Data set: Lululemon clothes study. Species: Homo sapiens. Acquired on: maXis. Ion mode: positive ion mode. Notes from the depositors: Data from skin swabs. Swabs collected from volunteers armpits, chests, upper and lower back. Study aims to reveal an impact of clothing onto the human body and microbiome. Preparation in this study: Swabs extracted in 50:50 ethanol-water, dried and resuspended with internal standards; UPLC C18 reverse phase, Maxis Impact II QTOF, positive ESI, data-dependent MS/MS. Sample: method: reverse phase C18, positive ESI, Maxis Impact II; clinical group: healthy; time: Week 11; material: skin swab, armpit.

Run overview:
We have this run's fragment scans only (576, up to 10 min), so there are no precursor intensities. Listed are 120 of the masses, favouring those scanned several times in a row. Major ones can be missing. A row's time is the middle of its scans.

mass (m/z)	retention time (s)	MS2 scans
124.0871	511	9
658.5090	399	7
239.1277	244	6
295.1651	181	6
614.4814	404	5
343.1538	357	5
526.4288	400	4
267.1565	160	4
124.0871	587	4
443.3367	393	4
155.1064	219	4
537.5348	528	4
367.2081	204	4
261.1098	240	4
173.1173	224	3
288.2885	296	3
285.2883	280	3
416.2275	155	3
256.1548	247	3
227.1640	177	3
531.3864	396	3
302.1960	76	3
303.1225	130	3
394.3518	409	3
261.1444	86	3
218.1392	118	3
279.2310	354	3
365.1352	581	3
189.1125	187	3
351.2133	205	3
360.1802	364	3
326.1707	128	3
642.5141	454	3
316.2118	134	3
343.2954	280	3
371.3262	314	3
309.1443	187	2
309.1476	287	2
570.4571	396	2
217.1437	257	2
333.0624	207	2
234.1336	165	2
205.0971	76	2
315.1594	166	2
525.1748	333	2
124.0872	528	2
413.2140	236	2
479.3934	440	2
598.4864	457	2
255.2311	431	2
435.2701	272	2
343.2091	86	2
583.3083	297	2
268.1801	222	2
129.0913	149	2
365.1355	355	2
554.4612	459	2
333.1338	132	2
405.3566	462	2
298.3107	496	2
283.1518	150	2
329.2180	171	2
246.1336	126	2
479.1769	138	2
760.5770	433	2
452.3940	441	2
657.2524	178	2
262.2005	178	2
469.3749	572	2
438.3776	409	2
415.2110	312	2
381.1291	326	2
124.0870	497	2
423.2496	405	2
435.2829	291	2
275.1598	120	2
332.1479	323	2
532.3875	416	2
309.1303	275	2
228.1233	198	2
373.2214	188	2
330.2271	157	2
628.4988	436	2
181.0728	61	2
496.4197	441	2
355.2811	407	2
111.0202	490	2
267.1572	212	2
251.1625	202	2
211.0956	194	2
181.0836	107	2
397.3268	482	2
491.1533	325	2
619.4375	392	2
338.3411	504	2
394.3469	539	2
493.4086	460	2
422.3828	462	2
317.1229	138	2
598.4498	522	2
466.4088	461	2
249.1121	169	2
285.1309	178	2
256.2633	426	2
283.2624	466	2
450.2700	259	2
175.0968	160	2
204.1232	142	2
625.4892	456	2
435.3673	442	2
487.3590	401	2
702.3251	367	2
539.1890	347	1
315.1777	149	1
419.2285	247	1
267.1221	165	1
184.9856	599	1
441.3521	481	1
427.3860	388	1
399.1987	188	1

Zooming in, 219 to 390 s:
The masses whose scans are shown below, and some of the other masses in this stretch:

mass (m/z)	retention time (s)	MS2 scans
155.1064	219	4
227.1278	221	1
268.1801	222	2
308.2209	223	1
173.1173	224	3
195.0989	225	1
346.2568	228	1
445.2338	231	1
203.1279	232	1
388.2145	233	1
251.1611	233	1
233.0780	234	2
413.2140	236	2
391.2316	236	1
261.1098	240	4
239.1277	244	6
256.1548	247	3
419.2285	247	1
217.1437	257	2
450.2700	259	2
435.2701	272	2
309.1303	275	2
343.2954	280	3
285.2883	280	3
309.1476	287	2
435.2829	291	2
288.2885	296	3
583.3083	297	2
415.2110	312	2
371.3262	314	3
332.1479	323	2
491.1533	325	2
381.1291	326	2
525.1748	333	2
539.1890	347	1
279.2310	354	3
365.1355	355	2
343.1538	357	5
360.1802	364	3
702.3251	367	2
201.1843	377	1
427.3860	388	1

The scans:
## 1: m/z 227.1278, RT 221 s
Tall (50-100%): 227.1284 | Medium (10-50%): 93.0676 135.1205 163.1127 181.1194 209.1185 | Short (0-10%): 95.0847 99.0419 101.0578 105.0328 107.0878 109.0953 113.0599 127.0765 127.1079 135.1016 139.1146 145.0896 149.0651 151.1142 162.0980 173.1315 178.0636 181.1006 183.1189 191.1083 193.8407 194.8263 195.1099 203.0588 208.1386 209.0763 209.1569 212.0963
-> Tentative composition C12H19O4+.

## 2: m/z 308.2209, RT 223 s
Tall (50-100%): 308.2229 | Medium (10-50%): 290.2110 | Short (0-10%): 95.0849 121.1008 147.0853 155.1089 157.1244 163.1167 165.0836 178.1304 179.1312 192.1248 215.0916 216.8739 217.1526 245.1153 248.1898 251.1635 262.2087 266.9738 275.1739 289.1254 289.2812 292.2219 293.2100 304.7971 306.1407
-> Tentative composition C18H30NO3+. A better scan would help confirm this.

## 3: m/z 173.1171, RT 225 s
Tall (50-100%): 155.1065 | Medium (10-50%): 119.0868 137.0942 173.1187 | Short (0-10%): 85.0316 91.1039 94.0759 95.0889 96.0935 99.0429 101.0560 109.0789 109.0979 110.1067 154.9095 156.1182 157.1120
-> C9H17O3+; most likely C9H16O3 as [M+H]+. No structure assigned. A better scan would help confirm this.
Assigned peaks: 99.0429 C5H7O2+ (loss of C4H10O); 119.0868 C9H11+ (loss of 3 H2O); 155.1065 C9H15O2+ (loss of H2O); 173.1187 precursor
Candidates for C9H16O3 [M+H]+, with the chance of each: Hexacyclonate, O=C(O)CC1(CO)CCCCC1, p=22%; 6-(2-hydroxybutyl)oxan-2-one, CCC(O)CC1CCCC(=O)O1, p=8%; FA 9:1+1O, O=CCCCCCCCC(=O)O, p=7%; 8-oxo-nonanoic acid, CC(=O)CCCCCCC(=O)O, p=6%; not listed, p=57%

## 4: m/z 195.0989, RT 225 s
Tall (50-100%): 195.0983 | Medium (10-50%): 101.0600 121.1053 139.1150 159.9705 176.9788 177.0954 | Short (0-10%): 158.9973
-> Elutes with scan 3, and the two masses fit one molecule, C9H16O3, as [M+H]+ there and [M+Na]+ here. So this ion is probably C9H16NaO3+.

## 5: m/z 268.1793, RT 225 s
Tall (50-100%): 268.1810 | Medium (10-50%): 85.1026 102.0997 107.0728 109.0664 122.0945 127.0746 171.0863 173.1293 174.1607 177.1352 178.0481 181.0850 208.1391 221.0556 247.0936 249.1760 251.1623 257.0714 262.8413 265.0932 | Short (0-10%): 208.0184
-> Small ions: 174.1607 C8H20N3O+, 85.1026 C6H13+.

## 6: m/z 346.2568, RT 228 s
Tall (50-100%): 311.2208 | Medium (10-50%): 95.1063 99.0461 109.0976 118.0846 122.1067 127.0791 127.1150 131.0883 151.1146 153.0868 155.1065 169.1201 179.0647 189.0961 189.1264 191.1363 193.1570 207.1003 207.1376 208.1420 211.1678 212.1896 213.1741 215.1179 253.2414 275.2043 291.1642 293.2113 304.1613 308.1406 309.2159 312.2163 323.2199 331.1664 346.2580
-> Tentative composition C18H36NO5+. A better scan would help confirm this. Some main peaks are unassigned, so the spectrum may be mixed.

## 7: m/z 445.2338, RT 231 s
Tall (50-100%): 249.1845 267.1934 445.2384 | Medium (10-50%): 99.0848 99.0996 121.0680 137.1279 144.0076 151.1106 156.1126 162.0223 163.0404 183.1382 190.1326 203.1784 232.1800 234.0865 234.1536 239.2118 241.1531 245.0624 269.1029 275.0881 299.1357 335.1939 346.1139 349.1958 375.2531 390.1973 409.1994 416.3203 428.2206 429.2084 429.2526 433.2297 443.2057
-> Tentative composition C21H37N2O6S+. A better scan would help confirm this.
Assigned peaks: 121.0680 C5H13OS+; 151.1106 C10H15O+; 162.0223 C5H8NO3S+; 163.0404 C9H7O3+; 183.1382 C11H19O2+; 203.1784 C15H23+; 234.1536 C11H24NO2S+; 239.2118 C14H27N2O+; 241.1531 C12H21N2O3+; 249.1845 C16H25O2+ (loss of C5H12N2O4S); 335.1939 C18H27N2O4+; 349.1958 C19H29N2O2S+; 375.2531 C18H35N2O6+ (loss of C3H2S); 429.2084 C20H33N2O6S+ (loss of CH4); 445.2384 precursor

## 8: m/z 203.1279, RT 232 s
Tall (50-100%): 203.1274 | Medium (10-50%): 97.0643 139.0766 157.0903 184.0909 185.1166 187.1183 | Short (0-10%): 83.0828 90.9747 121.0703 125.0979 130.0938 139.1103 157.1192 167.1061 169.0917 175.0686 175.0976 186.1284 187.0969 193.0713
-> Tentative composition C10H19O4+.

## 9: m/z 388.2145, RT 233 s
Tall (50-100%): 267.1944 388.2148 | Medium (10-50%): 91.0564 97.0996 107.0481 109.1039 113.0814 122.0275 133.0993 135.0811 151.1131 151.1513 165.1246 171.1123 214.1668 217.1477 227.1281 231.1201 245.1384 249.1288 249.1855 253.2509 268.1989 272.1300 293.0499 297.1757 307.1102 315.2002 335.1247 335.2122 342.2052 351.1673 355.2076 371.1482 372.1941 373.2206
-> C19H34NO5S+; most likely C19H33NO5S as [M+H]+. No structure assigned. A better scan would help confirm this.
Assigned peaks: 91.0564 C4H11S+; 97.0996 C7H13+; 107.0481 C7H7O+; 122.0275 C3H8NO2S+; 133.0993 C10H13+; 135.0811 C9H11O+; 151.1131 C10H15O+; 227.1281 C12H19O4+ (loss of C7H15NOS); 231.1201 C11H19O5+ (loss of C8H15NS); 253.2509 C17H33O+ (loss of C2HNO4S); 267.1944 C16H27O3+ (loss of C3H7NO2S); 272.1300 C13H22NO3S+ (loss of C6H12O2); 315.2002 C17H31O3S+ (loss of C2H3NO2); 388.2148 precursor

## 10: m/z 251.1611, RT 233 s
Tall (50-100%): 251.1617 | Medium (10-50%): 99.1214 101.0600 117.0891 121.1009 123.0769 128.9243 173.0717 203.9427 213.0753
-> Tentative composition C15H23O3+. A better scan would help confirm this.

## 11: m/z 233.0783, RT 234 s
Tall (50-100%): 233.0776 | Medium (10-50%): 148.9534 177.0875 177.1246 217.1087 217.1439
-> Tentative composition C11H14NaO4+. This ion alone may not settle the call.

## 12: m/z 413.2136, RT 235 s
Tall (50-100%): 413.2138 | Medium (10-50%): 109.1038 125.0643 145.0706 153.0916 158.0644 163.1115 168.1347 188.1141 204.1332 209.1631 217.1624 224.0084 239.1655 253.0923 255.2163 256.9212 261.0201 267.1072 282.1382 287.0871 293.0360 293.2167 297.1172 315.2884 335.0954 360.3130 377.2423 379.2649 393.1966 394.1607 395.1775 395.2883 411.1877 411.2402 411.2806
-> The ion is C19H34NaO8+. This ion alone may not settle the call. Some main peaks are unassigned, so the spectrum may be mixed.

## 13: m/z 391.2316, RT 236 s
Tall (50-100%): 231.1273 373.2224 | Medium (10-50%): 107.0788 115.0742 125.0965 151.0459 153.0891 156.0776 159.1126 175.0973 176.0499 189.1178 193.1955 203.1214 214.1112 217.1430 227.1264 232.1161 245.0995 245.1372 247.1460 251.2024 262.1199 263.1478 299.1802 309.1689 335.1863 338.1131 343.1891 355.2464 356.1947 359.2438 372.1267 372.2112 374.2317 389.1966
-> The ion is C19H35O8+. A better scan would help confirm this.

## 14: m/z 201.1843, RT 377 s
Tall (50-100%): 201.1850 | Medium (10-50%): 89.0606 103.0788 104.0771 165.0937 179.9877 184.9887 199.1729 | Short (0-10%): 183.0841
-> C12H25O2+; most likely C12H24O2 as [M+H]+. No structure assigned.

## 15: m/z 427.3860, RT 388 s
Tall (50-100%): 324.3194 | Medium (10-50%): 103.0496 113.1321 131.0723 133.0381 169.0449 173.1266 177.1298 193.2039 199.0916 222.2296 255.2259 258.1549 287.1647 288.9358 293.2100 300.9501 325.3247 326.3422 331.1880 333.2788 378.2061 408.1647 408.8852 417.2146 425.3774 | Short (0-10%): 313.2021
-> The ion is C25H51N2O3+. A better scan would help confirm this. Some main peaks are unassigned, so the spectrum may be mixed.

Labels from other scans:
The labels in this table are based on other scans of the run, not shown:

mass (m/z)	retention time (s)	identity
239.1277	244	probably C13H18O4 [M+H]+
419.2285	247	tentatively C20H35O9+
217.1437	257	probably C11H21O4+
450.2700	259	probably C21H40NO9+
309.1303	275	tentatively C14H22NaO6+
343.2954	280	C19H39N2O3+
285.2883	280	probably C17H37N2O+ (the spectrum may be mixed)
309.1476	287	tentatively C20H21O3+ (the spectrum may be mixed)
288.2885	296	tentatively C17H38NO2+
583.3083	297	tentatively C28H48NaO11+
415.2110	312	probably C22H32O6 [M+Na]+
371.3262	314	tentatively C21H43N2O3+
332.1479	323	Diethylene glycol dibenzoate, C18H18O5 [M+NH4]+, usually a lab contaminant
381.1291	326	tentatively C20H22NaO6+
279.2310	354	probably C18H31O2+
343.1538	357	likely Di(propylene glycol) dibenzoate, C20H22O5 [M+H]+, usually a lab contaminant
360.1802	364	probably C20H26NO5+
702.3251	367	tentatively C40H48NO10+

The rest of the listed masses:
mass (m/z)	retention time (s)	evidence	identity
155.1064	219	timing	probably [M+H-H2O]+ of the molecule that gives 173.1173 (C9H16O3)
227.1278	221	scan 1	tentatively C12H19O4+
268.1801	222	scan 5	no label
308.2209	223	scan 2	tentatively C18H30NO3+
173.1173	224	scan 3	probably C9H16O3 [M+H]+
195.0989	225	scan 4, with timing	probably [M+Na]+ of the molecule that gives 173.1173 (C9H16O3)
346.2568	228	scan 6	tentatively C18H36NO5+ (the spectrum may be mixed)
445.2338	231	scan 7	tentatively C21H37N2O6S+
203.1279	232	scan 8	tentatively C10H19O4+
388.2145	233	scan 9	probably C19H33NO5S [M+H]+
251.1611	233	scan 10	tentatively C15H23O3+
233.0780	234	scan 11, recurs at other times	tentatively C11H14NaO4+ (perhaps background, or a peak's tail)
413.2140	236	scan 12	probably C19H34NaO8+ (the spectrum may be mixed)
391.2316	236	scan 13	probably C19H35O8+
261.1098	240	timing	probably [M+Na]+ of the molecule that gives 239.1277 (C13H18O4)
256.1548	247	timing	probably [M+NH4]+ of the molecule that gives 239.1277 (C13H18O4)
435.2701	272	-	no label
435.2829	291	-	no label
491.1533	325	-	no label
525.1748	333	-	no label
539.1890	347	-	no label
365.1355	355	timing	probably [M+Na]+ of the molecule that gives 343.1538 (likely Di(propylene glycol) dibenzoate), usually a lab contaminant
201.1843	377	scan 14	probably C12H24O2 [M+H]+
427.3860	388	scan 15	probably C25H51N2O3+ (the spectrum may be mixed)

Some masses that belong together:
- At 224 s, 3 masses probably come from one molecule, C9H16O3: 173.1173 [M+H]+, 195.0989 [M+Na]+ and 155.1064 [M+H-H2O]+.
- At 244 s, 3 masses probably come from one molecule, C13H18O4: 239.1277 [M+H]+, 261.1098 [M+Na]+ and 256.1548 [M+NH4]+.
- At 357 s, 2 masses probably come from one molecule, likely Di(propylene glycol) dibenzoate (C20H22O5), usually a lab contaminant: 343.1538 [M+H]+ and 365.1355 [M+Na]+.